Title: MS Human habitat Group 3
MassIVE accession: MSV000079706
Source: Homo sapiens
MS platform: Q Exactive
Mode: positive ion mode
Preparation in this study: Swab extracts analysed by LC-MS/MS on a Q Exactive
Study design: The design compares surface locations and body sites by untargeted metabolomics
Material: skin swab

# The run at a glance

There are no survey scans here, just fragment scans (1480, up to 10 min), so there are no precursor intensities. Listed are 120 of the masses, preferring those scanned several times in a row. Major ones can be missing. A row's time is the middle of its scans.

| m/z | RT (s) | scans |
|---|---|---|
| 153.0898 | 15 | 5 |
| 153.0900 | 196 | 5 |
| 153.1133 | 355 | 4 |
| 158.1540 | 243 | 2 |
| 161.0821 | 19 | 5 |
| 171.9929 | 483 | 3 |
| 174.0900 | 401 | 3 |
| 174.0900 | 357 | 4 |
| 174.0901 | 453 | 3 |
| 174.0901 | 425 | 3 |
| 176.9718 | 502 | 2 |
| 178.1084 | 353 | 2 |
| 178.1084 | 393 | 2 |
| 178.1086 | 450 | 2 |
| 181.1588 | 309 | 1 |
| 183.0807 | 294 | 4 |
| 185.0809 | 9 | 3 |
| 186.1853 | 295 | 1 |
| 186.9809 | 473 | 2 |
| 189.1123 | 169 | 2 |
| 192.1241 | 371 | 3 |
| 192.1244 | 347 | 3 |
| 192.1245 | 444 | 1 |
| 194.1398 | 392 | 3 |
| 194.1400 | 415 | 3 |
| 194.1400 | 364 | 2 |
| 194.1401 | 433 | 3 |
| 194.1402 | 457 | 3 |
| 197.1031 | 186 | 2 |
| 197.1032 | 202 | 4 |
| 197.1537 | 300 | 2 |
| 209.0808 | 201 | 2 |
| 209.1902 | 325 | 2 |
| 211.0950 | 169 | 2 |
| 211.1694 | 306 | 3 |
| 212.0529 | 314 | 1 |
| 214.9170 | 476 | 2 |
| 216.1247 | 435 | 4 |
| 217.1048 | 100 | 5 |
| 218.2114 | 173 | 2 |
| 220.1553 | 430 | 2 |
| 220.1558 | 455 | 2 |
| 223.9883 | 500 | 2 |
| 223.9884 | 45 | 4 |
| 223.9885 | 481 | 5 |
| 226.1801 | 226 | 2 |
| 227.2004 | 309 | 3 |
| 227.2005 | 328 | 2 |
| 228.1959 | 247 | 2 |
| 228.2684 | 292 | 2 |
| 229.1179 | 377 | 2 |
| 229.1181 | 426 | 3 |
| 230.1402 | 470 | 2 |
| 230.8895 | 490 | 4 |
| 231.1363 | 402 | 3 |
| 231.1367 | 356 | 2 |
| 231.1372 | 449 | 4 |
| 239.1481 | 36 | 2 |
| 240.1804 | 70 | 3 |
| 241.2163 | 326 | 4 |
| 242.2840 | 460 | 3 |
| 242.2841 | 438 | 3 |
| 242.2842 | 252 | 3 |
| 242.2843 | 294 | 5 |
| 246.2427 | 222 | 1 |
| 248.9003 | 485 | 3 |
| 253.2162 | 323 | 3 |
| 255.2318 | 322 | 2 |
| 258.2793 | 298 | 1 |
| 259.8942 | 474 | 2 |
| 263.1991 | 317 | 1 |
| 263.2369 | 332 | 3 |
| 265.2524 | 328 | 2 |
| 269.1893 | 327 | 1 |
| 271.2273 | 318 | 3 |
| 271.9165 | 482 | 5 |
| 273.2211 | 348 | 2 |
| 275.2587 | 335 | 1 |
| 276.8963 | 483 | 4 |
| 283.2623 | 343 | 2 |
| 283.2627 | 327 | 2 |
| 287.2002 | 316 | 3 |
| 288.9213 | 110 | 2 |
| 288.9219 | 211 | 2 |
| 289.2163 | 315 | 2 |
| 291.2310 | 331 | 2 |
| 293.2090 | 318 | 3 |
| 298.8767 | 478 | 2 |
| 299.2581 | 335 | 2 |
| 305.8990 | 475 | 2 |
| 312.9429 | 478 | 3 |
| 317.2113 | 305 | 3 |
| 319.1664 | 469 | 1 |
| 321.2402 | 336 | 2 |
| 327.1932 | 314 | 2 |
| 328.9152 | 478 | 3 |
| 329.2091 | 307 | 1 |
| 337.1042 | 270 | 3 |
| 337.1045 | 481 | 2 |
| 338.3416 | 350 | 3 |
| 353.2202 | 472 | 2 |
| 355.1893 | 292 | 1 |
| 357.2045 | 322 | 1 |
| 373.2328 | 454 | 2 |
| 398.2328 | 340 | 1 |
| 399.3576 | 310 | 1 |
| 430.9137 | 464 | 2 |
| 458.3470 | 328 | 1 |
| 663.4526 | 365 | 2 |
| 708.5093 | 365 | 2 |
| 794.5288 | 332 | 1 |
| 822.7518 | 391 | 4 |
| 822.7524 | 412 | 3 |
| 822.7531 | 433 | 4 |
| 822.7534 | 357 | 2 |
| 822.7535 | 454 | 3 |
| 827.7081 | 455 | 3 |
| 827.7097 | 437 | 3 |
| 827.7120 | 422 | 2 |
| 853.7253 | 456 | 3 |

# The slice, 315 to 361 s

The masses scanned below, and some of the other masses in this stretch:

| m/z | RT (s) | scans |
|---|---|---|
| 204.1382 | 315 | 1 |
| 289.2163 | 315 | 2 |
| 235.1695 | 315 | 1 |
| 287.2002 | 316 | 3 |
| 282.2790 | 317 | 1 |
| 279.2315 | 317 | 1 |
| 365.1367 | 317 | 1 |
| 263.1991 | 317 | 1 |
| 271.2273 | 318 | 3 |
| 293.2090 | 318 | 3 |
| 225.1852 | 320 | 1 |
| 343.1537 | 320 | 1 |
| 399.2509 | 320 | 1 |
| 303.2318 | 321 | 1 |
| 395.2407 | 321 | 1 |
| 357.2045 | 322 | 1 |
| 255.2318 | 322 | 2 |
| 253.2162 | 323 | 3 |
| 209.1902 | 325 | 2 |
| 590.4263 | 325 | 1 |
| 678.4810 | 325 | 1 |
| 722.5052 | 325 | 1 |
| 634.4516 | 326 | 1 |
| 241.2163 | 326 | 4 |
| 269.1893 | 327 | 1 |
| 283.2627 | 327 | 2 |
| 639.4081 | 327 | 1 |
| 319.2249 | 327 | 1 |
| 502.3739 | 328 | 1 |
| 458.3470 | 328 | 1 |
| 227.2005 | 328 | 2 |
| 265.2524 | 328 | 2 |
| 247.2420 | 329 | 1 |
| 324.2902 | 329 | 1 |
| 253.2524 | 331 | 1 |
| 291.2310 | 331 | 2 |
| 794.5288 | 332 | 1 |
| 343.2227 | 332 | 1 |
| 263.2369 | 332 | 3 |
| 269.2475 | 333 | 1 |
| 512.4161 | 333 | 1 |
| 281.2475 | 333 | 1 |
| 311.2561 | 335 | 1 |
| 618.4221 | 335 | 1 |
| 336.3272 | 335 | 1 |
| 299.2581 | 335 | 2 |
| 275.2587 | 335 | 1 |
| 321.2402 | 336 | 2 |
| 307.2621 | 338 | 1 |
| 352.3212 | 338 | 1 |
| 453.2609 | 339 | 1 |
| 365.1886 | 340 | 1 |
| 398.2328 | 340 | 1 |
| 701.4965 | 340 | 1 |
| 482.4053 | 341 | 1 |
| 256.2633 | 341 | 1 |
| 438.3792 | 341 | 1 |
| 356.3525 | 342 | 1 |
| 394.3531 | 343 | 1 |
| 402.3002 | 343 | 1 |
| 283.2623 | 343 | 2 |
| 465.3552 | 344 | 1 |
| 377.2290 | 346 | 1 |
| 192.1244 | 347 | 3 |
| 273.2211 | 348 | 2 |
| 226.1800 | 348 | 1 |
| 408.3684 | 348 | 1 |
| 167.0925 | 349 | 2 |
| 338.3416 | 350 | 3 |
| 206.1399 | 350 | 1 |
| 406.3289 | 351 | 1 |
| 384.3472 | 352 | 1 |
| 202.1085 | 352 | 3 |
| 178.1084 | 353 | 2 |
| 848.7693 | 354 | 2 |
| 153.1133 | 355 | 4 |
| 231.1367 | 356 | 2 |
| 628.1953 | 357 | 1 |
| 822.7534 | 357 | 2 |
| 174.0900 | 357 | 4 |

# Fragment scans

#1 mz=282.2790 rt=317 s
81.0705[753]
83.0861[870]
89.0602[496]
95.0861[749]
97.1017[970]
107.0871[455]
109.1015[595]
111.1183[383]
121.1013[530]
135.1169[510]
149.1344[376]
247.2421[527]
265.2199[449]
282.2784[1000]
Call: Precursor loses H2O + NH3 to 247.2421. Small ions: 109.1015 C8H13+, 97.1017 C7H13+, 95.0861 C7H11+, 83.0861 C6H11+, 81.0705 C6H9+.

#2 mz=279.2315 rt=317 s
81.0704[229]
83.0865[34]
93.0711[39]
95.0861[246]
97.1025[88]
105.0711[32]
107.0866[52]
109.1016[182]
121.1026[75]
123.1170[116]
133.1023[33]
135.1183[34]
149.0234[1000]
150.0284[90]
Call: Ion formula C18H31O2+; adduct and structure open.

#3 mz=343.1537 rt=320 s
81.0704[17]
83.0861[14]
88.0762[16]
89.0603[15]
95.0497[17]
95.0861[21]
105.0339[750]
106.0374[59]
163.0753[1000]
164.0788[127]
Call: [M+H]+ of C20H22O5; best candidate, uncertain: Di(propylene glycol) dibenzoate, CC(COCC(C)OC(=O)c1ccccc1)OC(=O)c1ccccc1. Likely class: Benzene and substituted derivatives.
Structure candidates for C20H22O5 [M+H]+, most likely first:
- Di(propylene glycol) dibenzoate, CC(COCC(C)OC(=O)c1ccccc1)OC(=O)c1ccccc1 0.61
- 2-(2-benzoyloxypropoxy)propyl benzoate, CC(COC(=O)c1ccccc1)OCC(C)OC(=O)c1ccccc1 0.11
- 3-(3-benzoyloxypropoxy)propyl benzoate, O=C(OCCCOCCCOC(=O)c1ccccc1)c1ccccc1 0.10
- 2-(1-benzoyloxypropan-2-yloxy)propyl benzoate, CC(COC(=O)c1ccccc1)OC(C)COC(=O)c1ccccc1 0.09
- none of these 0.09
Peak assignments:
- 163.0753 C10H11O2+
- 105.0339 C7H5O+

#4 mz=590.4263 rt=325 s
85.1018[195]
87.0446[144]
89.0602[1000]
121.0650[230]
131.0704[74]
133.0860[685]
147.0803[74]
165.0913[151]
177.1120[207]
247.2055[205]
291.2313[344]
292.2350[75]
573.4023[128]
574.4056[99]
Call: Tentatively CCCCCCCCCc1ccc(OCCOCCOCCOCCOCCOCCOCCOCCO)cc1 or a related isomer (C31H56O9, [M+NH4]+). Likely class: Phenol ethers.
Structure candidates for C31H56O9 [M+NH4]+, most likely first:
- CCCCCCCCCc1ccc(OCCOCCOCCOCCOCCOCCOCCOCCO)cc1 0.30
- CCCCCCC(C)(C)c1ccc(OCCOCCOCCOCCOCCOCCOCCOCCO)cc1 0.20
- none of these 0.50
Peak assignments:
- 573.4023 C31H57O9+ (loss of NH3)
- 247.2055 C17H27O+
- 165.0913 C10H13O2+
- 147.0803 C10H11O+
- 131.0704 C6H11O3+
- 121.0650 C8H9O+
- 87.0446 C4H7O2+
- 85.1018 C6H13+

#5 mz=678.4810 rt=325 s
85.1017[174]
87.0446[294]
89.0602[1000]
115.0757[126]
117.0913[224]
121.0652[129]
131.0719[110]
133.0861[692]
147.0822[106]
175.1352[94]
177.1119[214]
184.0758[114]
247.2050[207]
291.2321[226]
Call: Tentatively CCCCCCCCCc1ccc(OCCOCCOCCOCCOCCOCCOCCOCCOCCOCCO)cc1 or a related isomer (C35H64O11, [M+NH4]+).
Structure candidates for C35H64O11 [M+NH4]+, most likely first:
- CCCCCCCCCc1ccc(OCCOCCOCCOCCOCCOCCOCCOCCOCCOCCO)cc1 0.17
- CCCCCCC(C)(C)c1ccc(OCCOCCOCCOCCOCCOCCOCCOCCOCCOCCO)cc1 0.14
- CC(C)CC(C)CC(C)c1ccc(OCCOCCOCCOCCOCCOCCOCCOCCOCCOCCO)cc1 0.06
- none of these 0.63
Peak assignments:
- 291.2321 C19H31O2+
- 184.0758 C12H10NO+
- 177.1119 C8H17O4+
- 133.0861 C6H13O3+
- 121.0652 C8H9O+
- 117.0913 C6H13O2+
- 115.0757 C6H11O2+
- 89.0602 C4H9O2+
- 87.0446 C4H7O2+
- 85.1017 C6H13+

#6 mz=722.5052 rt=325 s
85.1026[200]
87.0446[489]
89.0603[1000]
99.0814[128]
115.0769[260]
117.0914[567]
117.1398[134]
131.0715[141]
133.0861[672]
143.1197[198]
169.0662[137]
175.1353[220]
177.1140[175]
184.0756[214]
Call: Best ion formula, uncertain: C37H72NO12+. This ion alone may not settle the call.
Peak assignments:
- 184.0756 C12H10NO+
- 175.1353 C12H17N+•
- 169.0662 C12H9O+
- 133.0861 C6H13O3+
- 131.0715 C6H11O3+
- 117.0914 C6H13O2+
- 99.0814 C6H11O+
- 89.0603 C4H9O2+
- 87.0446 C4H7O2+

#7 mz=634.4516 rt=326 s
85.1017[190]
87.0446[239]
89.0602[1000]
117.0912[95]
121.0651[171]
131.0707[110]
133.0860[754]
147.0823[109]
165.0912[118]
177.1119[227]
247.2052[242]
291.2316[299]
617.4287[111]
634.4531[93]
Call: Formula C33H60O10, ion [M+NH4]+. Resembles Nonoxynol-9 (CCCCCCCCCc1ccc(OCCOCCOCCOCCOCCOCCOCCOCCOCCO)cc1) but not peak for peak; possibly an isomer. Belongs to Benzenoids > Phenol ethers.
Peak assignments:
- 634.4531 C33H64NO10+ (precursor)
- 617.4287 C33H61O10+ (loss of NH3)
- 291.2316 C19H31O2+
- 177.1119 C8H17O4+
- 165.0912 C10H13O2+
- 133.0860 C6H13O3+
- 131.0707 C6H11O3+
- 121.0651 C8H9O+
- 89.0602 C4H9O2+
- 87.0446 C4H7O2+
- 85.1017 C6H13+

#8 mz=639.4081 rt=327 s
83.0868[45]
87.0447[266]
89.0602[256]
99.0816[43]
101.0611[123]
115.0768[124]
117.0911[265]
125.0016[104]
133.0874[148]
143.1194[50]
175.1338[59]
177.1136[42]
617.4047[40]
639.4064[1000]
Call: Comes out with scan 7, and the two masses fit one molecule, C33H60O10, as [M+NH4]+ there and [M+Na]+ here. So this ion is probably C33H60NaO10+.
Structure candidates for C33H60O10 [M+Na]+, most likely first:
- Nonoxynol-9, CCCCCCCCCc1ccc(OCCOCCOCCOCCOCCOCCOCCOCCOCCO)cc1 0.29
- CCCCCCC(C)(C)c1ccc(OCCOCCOCCOCCOCCOCCOCCOCCOCCO)cc1 0.12
- CCC(C)(C)CC(C)(C)c1ccc(OCCOCCOCCOCCOCCOCCOCCOCCOCCO)cc1 (in silico) 0.03
- none of these 0.56
Peak assignments:
- 639.4064 C33H60NaO10+ (precursor)
- 177.1136 C8H17O4+
- 175.1338 C9H19O3+
- 117.0911 C6H13O2+
- 99.0816 C6H11O+
- 89.0602 C4H9O2+
- 87.0447 C4H7O2+
- 83.0868 C6H11+

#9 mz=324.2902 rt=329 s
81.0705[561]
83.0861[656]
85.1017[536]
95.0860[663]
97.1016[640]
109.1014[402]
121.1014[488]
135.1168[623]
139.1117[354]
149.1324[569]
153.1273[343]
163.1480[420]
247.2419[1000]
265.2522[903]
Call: Ion formula C20H38NO2+; adduct and structure open.
Peak assignments:
- 265.2522 C18H33O+ (loss of C2H5NO)
- 247.2419 C18H31+ (loss of C2H7NO2)
- 163.1480 C12H19+
- 153.1273 C10H17O+
- 149.1324 C11H17+
- 139.1117 C9H15O+
- 135.1168 C10H15+
- 121.1014 C9H13+
- 109.1014 C8H13+
- 97.1016 C7H13+
- 95.0860 C7H11+
- 85.1017 C6H13+
- 83.0861 C6H11+
- 81.0705 C6H9+

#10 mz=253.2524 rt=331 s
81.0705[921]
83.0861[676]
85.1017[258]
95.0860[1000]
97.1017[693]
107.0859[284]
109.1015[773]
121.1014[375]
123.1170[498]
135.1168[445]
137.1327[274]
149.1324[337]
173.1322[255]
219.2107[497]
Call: Ion formula C17H33O+; adduct and structure open.
Peak assignments:
- 219.2107 C16H27+
- 137.1327 C10H17+
- 135.1168 C10H15+
- 123.1170 C9H15+
- 121.1014 C9H13+
- 109.1015 C8H13+
- 107.0859 C8H11+
- 97.1017 C7H13+
- 95.0860 C7H11+
- 85.1017 C6H13+
- 83.0861 C6H11+
- 81.0705 C6H9+

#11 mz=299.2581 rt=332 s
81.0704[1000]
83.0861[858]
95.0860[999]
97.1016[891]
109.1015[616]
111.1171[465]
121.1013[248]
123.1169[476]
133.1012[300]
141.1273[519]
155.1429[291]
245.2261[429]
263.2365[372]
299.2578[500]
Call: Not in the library, but it fragments like FA 18:2 offset by +18.0106 = +H2O. That gives C18H35O3+. Probably water added: a hydrated form, or a less dehydrated ion of the same compound; the site is not known. The link is tentative.
Peak assignments:
- 299.2578 C18H35O3+ (precursor)
- 263.2365 C18H31O+ (loss of 2 H2O)
- 245.2261 C18H29+ (loss of 3 H2O)
- 155.1429 C10H19O+
- 141.1273 C9H17O+
- 133.1012 C10H13+
- 123.1169 C9H15+
- 121.1013 C9H13+
- 111.1171 C8H15+
- 109.1015 C8H13+
- 97.1016 C7H13+
- 95.0860 C7H11+
- 83.0861 C6H11+
- 81.0704 C6H9+

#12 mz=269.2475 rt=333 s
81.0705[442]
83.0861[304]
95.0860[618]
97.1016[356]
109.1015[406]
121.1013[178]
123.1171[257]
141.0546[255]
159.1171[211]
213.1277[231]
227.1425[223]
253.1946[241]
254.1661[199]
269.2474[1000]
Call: Ion formula C17H33O2+; adduct and structure open.
Peak assignments:
- 269.2474 C17H33O2+ (precursor)
- 123.1171 C9H15+
- 121.1013 C9H13+
- 109.1015 C8H13+
- 97.1016 C7H13+
- 95.0860 C7H11+
- 83.0861 C6H11+
- 81.0705 C6H9+

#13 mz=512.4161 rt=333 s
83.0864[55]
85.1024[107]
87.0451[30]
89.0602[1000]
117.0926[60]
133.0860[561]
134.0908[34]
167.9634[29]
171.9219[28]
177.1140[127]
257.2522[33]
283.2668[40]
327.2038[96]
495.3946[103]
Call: Ion formula C26H58NO8+; adduct and structure open. This ion alone may not settle the call.
Peak assignments:
- 327.2038 C14H31O8+
- 133.0860 C6H13O3+
- 89.0602 C4H9O2+
- 85.1024 C6H13+
- 83.0864 C6H11+

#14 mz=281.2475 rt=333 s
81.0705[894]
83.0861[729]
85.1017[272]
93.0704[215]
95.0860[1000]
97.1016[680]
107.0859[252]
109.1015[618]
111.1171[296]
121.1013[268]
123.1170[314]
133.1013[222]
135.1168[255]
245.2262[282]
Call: Ion formula C18H33O2+; adduct and structure open. Likely class: Fatty Acyls.
Peak assignments:
- 245.2262 C18H29+ (loss of 2 H2O)
- 135.1168 C10H15+
- 133.1013 C10H13+
- 123.1170 C9H15+
- 121.1013 C9H13+
- 111.1171 C8H15+
- 109.1015 C8H13+
- 107.0859 C8H11+
- 97.1016 C7H13+
- 95.0860 C7H11+
- 93.0704 C7H9+
- 85.1017 C6H13+
- 83.0861 C6H11+
- 81.0705 C6H9+

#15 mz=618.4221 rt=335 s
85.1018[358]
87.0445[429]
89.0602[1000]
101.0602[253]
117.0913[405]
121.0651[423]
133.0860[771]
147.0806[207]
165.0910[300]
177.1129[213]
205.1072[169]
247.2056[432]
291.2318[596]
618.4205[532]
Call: Ion C32H60NO10+, likely [M+NH4]+ of C32H56O10; structure open.
Peak assignments:
- 618.4205 C32H60NO10+ (precursor)
- 291.2318 C19H31O2+
- 247.2056 C17H27O+
- 205.1072 C9H17O5+
- 177.1129 C8H17O4+
- 165.0910 C10H13O2+
- 147.0806 C10H11O+
- 133.0860 C6H13O3+
- 121.0651 C8H9O+
- 117.0913 C6H13O2+
- 101.0602 C5H9O2+
- 89.0602 C4H9O2+
- 87.0445 C4H7O2+
- 85.1018 C6H13+

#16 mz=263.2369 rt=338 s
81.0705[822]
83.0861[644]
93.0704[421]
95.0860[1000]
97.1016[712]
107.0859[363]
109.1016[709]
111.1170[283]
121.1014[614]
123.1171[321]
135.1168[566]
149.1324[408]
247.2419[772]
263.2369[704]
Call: Ion formula C18H31O+; adduct and structure open.
Peak assignments:
- 263.2369 C18H31O+ (precursor)
- 149.1324 C11H17+
- 135.1168 C10H15+
- 123.1171 C9H15+
- 121.1014 C9H13+
- 111.1170 C8H15+
- 109.1016 C8H13+
- 107.0859 C8H11+
- 97.1016 C7H13+
- 95.0860 C7H11+
- 93.0704 C7H9+
- 83.0861 C6H11+
- 81.0705 C6H9+

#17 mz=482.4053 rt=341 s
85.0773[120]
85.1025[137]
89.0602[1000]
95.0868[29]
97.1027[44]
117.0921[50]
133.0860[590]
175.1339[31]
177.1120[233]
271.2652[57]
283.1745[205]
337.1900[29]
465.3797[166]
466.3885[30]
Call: Ion C25H56NO7+, likely [M+NH4]+ of C25H52O7; structure open. Likely class: Organooxygen compounds.
Peak assignments:
- 465.3797 C25H53O7+ (loss of NH3)
- 117.0921 C6H13O2+
- 85.1025 C6H13+

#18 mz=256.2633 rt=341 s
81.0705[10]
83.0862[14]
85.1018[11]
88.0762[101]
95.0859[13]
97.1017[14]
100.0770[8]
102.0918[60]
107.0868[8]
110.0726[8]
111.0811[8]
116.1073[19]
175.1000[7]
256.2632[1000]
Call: Ion formula C16H34NO+; adduct and structure open. Likely class: Fatty Acyls.
Peak assignments:
- 256.2632 C16H34NO+ (precursor)
- 116.1073 C6H14NO+
- 111.0811 C7H11O+
- 107.0868 C8H11+
- 102.0918 C5H12NO+
- 97.1017 C7H13+
- 95.0859 C7H11+
- 88.0762 C4H10NO+
- 85.1018 C6H13+
- 83.0862 C6H11+
- 81.0705 C6H9+

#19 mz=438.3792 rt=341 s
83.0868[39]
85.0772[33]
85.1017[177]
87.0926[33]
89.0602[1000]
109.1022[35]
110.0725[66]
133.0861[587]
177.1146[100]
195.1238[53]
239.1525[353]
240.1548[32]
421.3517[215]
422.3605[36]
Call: Ion C23H52NO6+, likely [M+NH4]+ of C23H48O6; structure open. Likely class: Organooxygen compounds.
Peak assignments:
- 421.3517 C23H49O6+ (loss of NH3)
- 195.1238 C8H19O5+
- 85.1017 C6H13+

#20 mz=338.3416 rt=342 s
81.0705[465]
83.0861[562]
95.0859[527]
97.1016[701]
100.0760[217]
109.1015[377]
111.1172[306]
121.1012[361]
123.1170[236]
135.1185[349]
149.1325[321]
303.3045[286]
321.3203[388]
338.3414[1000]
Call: Ion formula C22H44NO+; adduct and structure open. Likely class: Fatty Acyls.
Peak assignments:
- 338.3414 C22H44NO+ (precursor)
- 303.3045 C22H39+ (loss of H2O + NH3)
- 149.1325 C11H17+
- 123.1170 C9H15+
- 121.1012 C9H13+
- 111.1172 C8H15+
- 109.1015 C8H13+
- 100.0760 C5H10NO+
- 97.1016 C7H13+
- 95.0859 C7H11+
- 83.0861 C6H11+
- 81.0705 C6H9+

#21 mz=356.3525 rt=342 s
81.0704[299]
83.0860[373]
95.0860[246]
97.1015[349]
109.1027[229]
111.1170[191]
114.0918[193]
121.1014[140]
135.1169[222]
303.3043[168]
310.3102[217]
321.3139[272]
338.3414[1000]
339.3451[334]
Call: Ion C22H46NO2+, likely [M+H]+ of C22H45NO2; structure open. Likely class: Fatty Acyls.
Peak assignments:
- 338.3414 C22H44NO+ (loss of H2O)
- 310.3102 C20H40NO+ (loss of C2H6O)
- 303.3043 C22H39+ (loss of 2 H2O + NH3)
- 135.1169 C10H15+
- 121.1014 C9H13+
- 114.0918 C6H12NO+
- 111.1170 C8H15+
- 97.1015 C7H13+
- 95.0860 C7H11+
- 83.0860 C6H11+
- 81.0704 C6H9+

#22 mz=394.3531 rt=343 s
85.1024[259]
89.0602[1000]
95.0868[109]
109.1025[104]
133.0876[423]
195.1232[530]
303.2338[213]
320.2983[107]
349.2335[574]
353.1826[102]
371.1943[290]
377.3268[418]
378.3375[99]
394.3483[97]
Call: Ion C21H48NO5+, likely [M+NH4]+ of C21H44O5; structure open. Likely class: Organooxygen compounds.
Structure candidates for C21H44O5 [M+NH4]+, most likely first:
- 2-[2-[2-(2-tridecoxyethoxy)ethoxy]ethoxy]ethanol, CCCCCCCCCCCCCOCCOCCOCCOCCO 0.21
- none of these 0.79
Peak assignments:
- 377.3268 C21H45O5+ (loss of NH3)
- 195.1232 C8H19O5+
- 109.1025 C8H13+
- 95.0868 C7H11+
- 85.1024 C6H13+

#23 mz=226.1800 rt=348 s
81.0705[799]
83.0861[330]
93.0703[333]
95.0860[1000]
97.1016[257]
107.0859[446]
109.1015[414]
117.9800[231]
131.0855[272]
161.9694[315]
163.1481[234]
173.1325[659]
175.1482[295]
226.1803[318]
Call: Ion formula C13H24NO2+; adduct and structure open.
Peak assignments:
- 226.1803 C13H24NO2+ (precursor)
- 173.1325 C13H17+ (loss of 2 H2O + NH3)
- 163.1481 C12H19+ (loss of CH5NO2)
- 131.0855 C10H11+
- 109.1015 C8H13+
- 107.0859 C8H11+
- 97.1016 C7H13+
- 95.0860 C7H11+
- 93.0703 C7H9+
- 83.0861 C6H11+
- 81.0705 C6H9+

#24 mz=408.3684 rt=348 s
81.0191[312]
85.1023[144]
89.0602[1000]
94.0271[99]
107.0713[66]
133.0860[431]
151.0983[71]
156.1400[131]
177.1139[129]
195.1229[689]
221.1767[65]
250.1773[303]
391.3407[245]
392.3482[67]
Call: Ion C22H50NO5+, likely [M+NH4]+ of C22H46O5; structure open. Likely class: Organooxygen compounds.
Structure candidates for C22H46O5 [M+NH4]+, most likely first:
- 2-[2-[2-(2-tetradecoxyethoxy)ethoxy]ethoxy]ethanol, CCCCCCCCCCCCCCOCCOCCOCCOCCO 0.49
- CCCCCCCCCCC(C)CCOCCOCCOCCOCCO (in silico) 0.03
- none of these 0.48
Peak assignments:
- 195.1229 C8H19O5+
- 107.0713 C4H11O3+
- 85.1023 C6H13+

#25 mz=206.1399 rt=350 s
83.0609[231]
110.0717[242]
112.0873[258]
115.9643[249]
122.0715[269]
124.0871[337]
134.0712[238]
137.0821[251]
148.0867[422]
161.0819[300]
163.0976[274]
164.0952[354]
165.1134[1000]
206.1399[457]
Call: Ion formula C10H16N5+; adduct and structure open. This ion alone may not settle the call.
Peak assignments:
- 206.1399 C10H16N5+ (precursor)
- 165.1134 C8H13N4+ (loss of C2H3N)
- 163.0976 C8H11N4+ (loss of C2H5N)
- 161.0819 C8H9N4+ (loss of C2H7N)
- 148.0867 C8H10N3+ (loss of C2H6N2)
- 137.0821 C6H9N4+ (loss of C4H7N)
- 134.0712 C7H8N3+ (loss of C3H8N2)
- 124.0871 C6H10N3+ (loss of C4H6N2)
- 122.0715 C6H8N3+ (loss of C4H8N2)
- 112.0873 C5H10N3+ (loss of C5H6N2)
- 110.0717 C5H8N3+ (loss of C5H8N2)
- 83.0609 C4H7N2+

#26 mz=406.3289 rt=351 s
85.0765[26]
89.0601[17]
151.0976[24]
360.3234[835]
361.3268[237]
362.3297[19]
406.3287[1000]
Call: Ion C23H45NNaO3+, likely [M+Na]+ of C23H45NO3; structure open. This ion alone may not settle the call.
Peak assignments:
- 406.3287 C23H45NNaO3+ (precursor)
- 360.3234 C22H43NNaO+ (loss of CH2O2)

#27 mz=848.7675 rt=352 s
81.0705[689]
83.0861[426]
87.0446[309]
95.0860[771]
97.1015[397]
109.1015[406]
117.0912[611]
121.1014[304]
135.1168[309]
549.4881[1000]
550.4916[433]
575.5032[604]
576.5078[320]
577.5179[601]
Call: Level 3: TG 50:2 | C53H98O6 | [M+NH4]+.
Peak assignments:
- 575.5032 C37H67O4+
- 549.4881 C35H65O4+
- 135.1168 C10H15+
- 121.1014 C9H13+
- 117.0912 C6H13O2+
- 109.1015 C8H13+
- 97.1015 C7H13+
- 95.0860 C7H11+
- 87.0446 C4H7O2+
- 83.0861 C6H11+
- 81.0705 C6H9+

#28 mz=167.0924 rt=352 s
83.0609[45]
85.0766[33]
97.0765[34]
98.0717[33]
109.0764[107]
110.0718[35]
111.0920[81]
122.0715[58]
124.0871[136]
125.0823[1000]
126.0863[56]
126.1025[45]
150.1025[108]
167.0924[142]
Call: Ion C7H11N4O+, likely [M+H]+ of C7H10N4O; structure open. Likely class: Organonitrogen compounds.
Structure candidates for C7H10N4O [M+H]+, most likely first:
- CC(=O)Nc1nc(C)nc(C)n1 (in silico) 0.06
- CC(=O)Nc1nnc(C)c(C)n1 (in silico) 0.05
- N-[6-(methylamino)pyrimidin-4-yl]acetamide, CNc1cc(NC(C)=O)ncn1 0.04
- none of these 0.85
Peak assignments:
- 167.0924 C7H11N4O+ (precursor)
- 125.0823 C5H9N4+ (loss of C2H2O)
- 124.0871 C6H10N3+ (loss of HNCO)
- 122.0715 C6H8N3+ (loss of CH3NO)
- 111.0920 C6H11N2+ (loss of CN2O)
- 109.0764 C6H9N2+ (loss of CH2N2O)
- 83.0609 C4H7N2+ (loss of C3H4N2O)

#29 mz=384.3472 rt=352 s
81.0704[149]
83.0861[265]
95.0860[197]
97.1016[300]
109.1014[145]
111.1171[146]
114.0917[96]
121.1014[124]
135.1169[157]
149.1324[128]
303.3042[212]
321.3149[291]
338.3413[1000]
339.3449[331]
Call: Appears at about the same time as scan 26, and together they fit one molecule, C23H45NO3, as [M+Na]+ there and [M+H]+ here. The ion is then C23H46NO3+.
Structure candidates for C23H45NO3 [M+H]+, most likely first:
- 23-amino-23-oxotricosanoic acid, NC(=O)CCCCCCCCCCCCCCCCCCCCCC(=O)O 0.09
- 2-amino-8-oxotricosanoic acid, CCCCCCCCCCCCCCCC(=O)CCCCCC(N)C(=O)O 0.05
- none of these 0.86
Peak assignments:
- 338.3413 C22H44NO+ (loss of CH2O2)
- 321.3149 C22H41O+ (loss of CH5NO2)
- 303.3042 C22H39+
- 149.1324 C11H17+
- 135.1169 C10H15+
- 121.1014 C9H13+
- 114.0917 C6H12NO+
- 111.1171 C8H15+
- 109.1014 C8H13+
- 97.1016 C7H13+
- 95.0860 C7H11+
- 83.0861 C6H11+
- 81.0704 C6H9+

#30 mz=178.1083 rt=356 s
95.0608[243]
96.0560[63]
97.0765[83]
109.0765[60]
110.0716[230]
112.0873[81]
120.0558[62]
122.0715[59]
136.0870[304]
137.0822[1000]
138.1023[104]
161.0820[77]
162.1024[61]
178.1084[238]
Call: Ion formula C8H12N5+; adduct and structure open.
Peak assignments:
- 178.1084 C8H12N5+ (precursor)
- 161.0820 C8H9N4+ (loss of NH3)
- 138.1023 C7H12N3+ (loss of CN2)
- 137.0822 C6H9N4+ (loss of C2H3N)
- 136.0870 C7H10N3+ (loss of CH2N2)
- 122.0715 C6H8N3+ (loss of C2H4N2)
- 120.0558 C6H6N3+ (loss of C2H6N2)
- 112.0873 C5H10N3+ (loss of C3H2N2)
- 110.0716 C5H8N3+ (loss of C3H4N2)
- 109.0765 C6H9N2+ (loss of C2H3N3)
- 97.0765 C5H9N2+ (loss of C3H3N3)
- 96.0560 C4H6N3+ (loss of C4H6N2)
- 95.0608 C5H7N2+ (loss of C3H5N3)

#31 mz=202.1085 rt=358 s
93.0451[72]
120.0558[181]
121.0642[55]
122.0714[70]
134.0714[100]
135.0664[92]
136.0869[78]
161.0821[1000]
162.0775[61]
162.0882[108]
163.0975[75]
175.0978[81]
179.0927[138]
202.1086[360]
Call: Ion formula C10H12N5+; adduct and structure open.
Peak assignments:
- 202.1086 C10H12N5+ (precursor)
- 175.0978 C9H11N4+ (loss of HCN)
- 163.0975 C8H11N4+ (loss of C2HN)
- 162.0775 C7H8N5+ (loss of C3H4)
- 161.0821 C8H9N4+ (loss of C2H3N)
- 136.0869 C7H10N3+ (loss of C3H2N2)
- 135.0664 C6H7N4+ (loss of C4H5N)
- 134.0714 C7H8N3+ (loss of C3H4N2)
- 122.0714 C6H8N3+ (loss of C4H4N2)
- 120.0558 C6H6N3+ (loss of C4H6N2)
- 93.0451 C5H5N2+

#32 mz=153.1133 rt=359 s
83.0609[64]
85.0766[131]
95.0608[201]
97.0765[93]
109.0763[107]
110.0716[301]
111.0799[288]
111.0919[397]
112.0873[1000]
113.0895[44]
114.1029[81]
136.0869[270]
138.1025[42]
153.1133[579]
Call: Ion formula C7H13N4+; adduct and structure open.
Peak assignments:
- 153.1133 C7H13N4+ (precursor)
- 136.0869 C7H10N3+ (loss of NH3)
- 114.1029 C5H12N3+ (loss of C2HN)
- 112.0873 C5H10N3+ (loss of C2H3N)
- 111.0919 C6H11N2+ (loss of CH2N2)
- 110.0716 C5H8N3+ (loss of C2H5N)
- 109.0763 C6H9N2+ (loss of CH4N2)
- 97.0765 C5H9N2+ (loss of C2H4N2)
- 95.0608 C5H7N2+ (loss of C2H6N2)
- 85.0766 C4H9N2+ (loss of C3H4N2)
- 83.0609 C4H7N2+ (loss of C3H6N2)

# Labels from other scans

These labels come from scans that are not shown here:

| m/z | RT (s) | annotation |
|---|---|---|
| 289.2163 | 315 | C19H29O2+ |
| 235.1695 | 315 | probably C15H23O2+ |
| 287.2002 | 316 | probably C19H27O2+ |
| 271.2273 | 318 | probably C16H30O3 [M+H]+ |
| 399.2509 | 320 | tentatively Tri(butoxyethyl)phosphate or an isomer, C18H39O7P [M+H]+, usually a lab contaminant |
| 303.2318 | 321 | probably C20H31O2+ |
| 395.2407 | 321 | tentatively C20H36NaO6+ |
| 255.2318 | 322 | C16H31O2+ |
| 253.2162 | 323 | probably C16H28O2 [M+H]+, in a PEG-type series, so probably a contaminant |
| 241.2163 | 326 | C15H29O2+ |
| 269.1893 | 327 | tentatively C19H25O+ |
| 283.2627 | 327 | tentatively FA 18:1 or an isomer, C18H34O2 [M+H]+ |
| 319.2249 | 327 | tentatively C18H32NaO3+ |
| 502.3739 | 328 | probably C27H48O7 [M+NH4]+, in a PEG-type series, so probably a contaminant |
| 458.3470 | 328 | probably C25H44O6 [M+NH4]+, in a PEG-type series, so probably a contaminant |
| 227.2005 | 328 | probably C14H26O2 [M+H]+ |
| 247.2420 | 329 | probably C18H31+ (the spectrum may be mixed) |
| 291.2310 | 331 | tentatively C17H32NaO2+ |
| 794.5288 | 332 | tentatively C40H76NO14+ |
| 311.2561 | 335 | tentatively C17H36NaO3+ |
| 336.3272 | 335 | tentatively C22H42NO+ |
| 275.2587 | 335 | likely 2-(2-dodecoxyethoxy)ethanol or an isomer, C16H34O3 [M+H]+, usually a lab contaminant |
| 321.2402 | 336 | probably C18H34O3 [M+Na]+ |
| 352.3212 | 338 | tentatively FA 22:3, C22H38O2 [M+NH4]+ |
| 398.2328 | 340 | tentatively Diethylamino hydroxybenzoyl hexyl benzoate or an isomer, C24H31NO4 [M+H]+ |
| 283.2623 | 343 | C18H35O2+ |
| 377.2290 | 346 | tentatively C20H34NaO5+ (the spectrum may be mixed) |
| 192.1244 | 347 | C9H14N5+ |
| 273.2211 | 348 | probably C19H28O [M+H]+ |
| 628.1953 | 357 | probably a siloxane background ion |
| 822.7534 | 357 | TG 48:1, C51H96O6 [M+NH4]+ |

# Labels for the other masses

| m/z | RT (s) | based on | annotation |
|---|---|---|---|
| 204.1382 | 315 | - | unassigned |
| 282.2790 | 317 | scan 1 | unassigned |
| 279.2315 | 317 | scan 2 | probably C18H31O2+ |
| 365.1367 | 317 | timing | probably [M+Na]+ of the molecule that gives 343.1537 (tentatively Di(propylene glycol) dibenzoate), usually a lab contaminant |
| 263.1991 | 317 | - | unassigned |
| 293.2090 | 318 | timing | probably [M+Na]+ of the molecule that gives 271.2273 (C16H30O3) |
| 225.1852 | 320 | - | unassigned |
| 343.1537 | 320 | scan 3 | tentatively Di(propylene glycol) dibenzoate, C20H22O5 [M+H]+, usually a lab contaminant |
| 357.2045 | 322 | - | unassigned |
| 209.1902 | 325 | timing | probably [M+H-H2O]+ of the molecule that gives 227.2005 (C14H26O2) |
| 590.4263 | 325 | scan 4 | tentatively CCCCCCCCCc1ccc(OCCOCCOCCOCCOCCOCCOCCOCCO)cc1 or an isomer, C31H56O9 [M+NH4]+, usually a lab contaminant |
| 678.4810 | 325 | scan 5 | tentatively CCCCCCCCCc1ccc(OCCOCCOCCOCCOCCOCCOCCOCCOCCOCCO)cc1 or an isomer, C35H64O11 [M+NH4]+, usually a lab contaminant |
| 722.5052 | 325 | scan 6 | tentatively C37H72NO12+ |
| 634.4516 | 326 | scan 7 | tentatively Nonoxynol-9 or an isomer, C33H60O10 [M+NH4]+, usually a lab contaminant |
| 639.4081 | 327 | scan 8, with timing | probably [M+Na]+ of the molecule that gives 634.4516 (tentatively Nonoxynol-9 or an isomer), usually a lab contaminant |
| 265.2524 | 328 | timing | probably [M+H-H2O]+ of the molecule that gives 283.2627 (tentatively FA 18:1 or an isomer) |
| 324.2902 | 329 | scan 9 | C20H38NO2+ |
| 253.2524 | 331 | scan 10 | C17H33O+ |
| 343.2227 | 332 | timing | probably [M+2Na-H]+ of the molecule that gives 321.2402 (C18H34O3) |
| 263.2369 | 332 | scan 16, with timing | probably [M+H-2H2O]+ of the molecule that gives 321.2402 (C18H34O3) |
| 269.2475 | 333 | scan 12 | C17H33O2+ |
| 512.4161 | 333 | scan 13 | probably C26H58NO8+ |
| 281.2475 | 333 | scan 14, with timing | probably [M+H-H2O]+ of the molecule that gives 321.2402 (C18H34O3) |
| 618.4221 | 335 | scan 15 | probably C32H56O10 [M+NH4]+, in a PEG-type series, so probably a contaminant |
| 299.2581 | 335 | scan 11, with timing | probably [M+H]+ of the molecule that gives 321.2402 (C18H34O3) |
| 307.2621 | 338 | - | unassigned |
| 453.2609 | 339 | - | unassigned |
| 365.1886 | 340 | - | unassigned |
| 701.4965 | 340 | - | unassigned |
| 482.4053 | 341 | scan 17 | probably C25H52O7 [M+NH4]+ |
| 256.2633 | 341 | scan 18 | C16H34NO+ |
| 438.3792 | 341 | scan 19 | probably C23H48O6 [M+NH4]+ |
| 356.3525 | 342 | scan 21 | probably C22H45NO2 [M+H]+ |
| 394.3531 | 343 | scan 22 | probably C21H44O5 [M+NH4]+ |
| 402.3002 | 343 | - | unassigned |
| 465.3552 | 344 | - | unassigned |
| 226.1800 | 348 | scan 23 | C13H24NO2+ |
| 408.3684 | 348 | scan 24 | probably C22H46O5 [M+NH4]+ |
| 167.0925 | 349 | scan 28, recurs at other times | probably C7H10N4O [M+H]+ (perhaps background, or a peak's tail) |
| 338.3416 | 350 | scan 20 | C22H44NO+ |
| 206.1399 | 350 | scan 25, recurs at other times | probably C10H16N5+ (perhaps background, or a peak's tail) |
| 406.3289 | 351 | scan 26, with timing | probably [M+Na]+ of the molecule that gives 384.3472 (C23H45NO3) |
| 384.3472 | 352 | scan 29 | probably C23H45NO3 [M+H]+ |
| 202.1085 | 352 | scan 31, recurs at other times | C10H12N5+ (perhaps background, or a peak's tail) |
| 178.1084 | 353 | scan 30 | C8H12N5+ |
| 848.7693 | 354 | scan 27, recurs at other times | TG 50:2, C53H98O6 [M+NH4]+ (perhaps background, or a peak's tail) |
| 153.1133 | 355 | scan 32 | C7H13N4+ |
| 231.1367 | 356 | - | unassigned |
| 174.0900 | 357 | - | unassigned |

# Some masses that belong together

- At 318 s, 2 masses probably come from one molecule, C16H30O3: 271.2273 [M+H]+ and 293.2090 [M+Na]+.
- At 320 s, 2 masses probably come from one molecule, tentatively Di(propylene glycol) dibenzoate (C20H22O5), usually a lab contaminant: 343.1537 [M+H]+ and 365.1367 [M+Na]+.
- At 326 s, 2 masses probably come from one molecule, tentatively Nonoxynol-9 or an isomer (C33H60O10), usually a lab contaminant: 634.4516 [M+NH4]+ and 639.4081 [M+Na]+.
- At 327 s, 2 masses probably come from one molecule, tentatively FA 18:1 or an isomer (C18H34O2): 283.2627 [M+H]+ and 265.2524 [M+H-H2O]+.
- At 328 s, 2 masses probably come from one molecule, C14H26O2: 227.2005 [M+H]+ and 209.1902 [M+H-H2O]+.
- At 336 s, 5 masses probably come from one molecule, C18H34O3: 321.2402 [M+Na]+, 299.2581 [M+H]+, 281.2475 [M+H-H2O]+, 263.2369 [M+H-2H2O]+ and 343.2227 [M+2Na-H]+.
- At 352 s, 2 masses probably come from one molecule, C23H45NO3: 384.3472 [M+H]+ and 406.3289 [M+Na]+.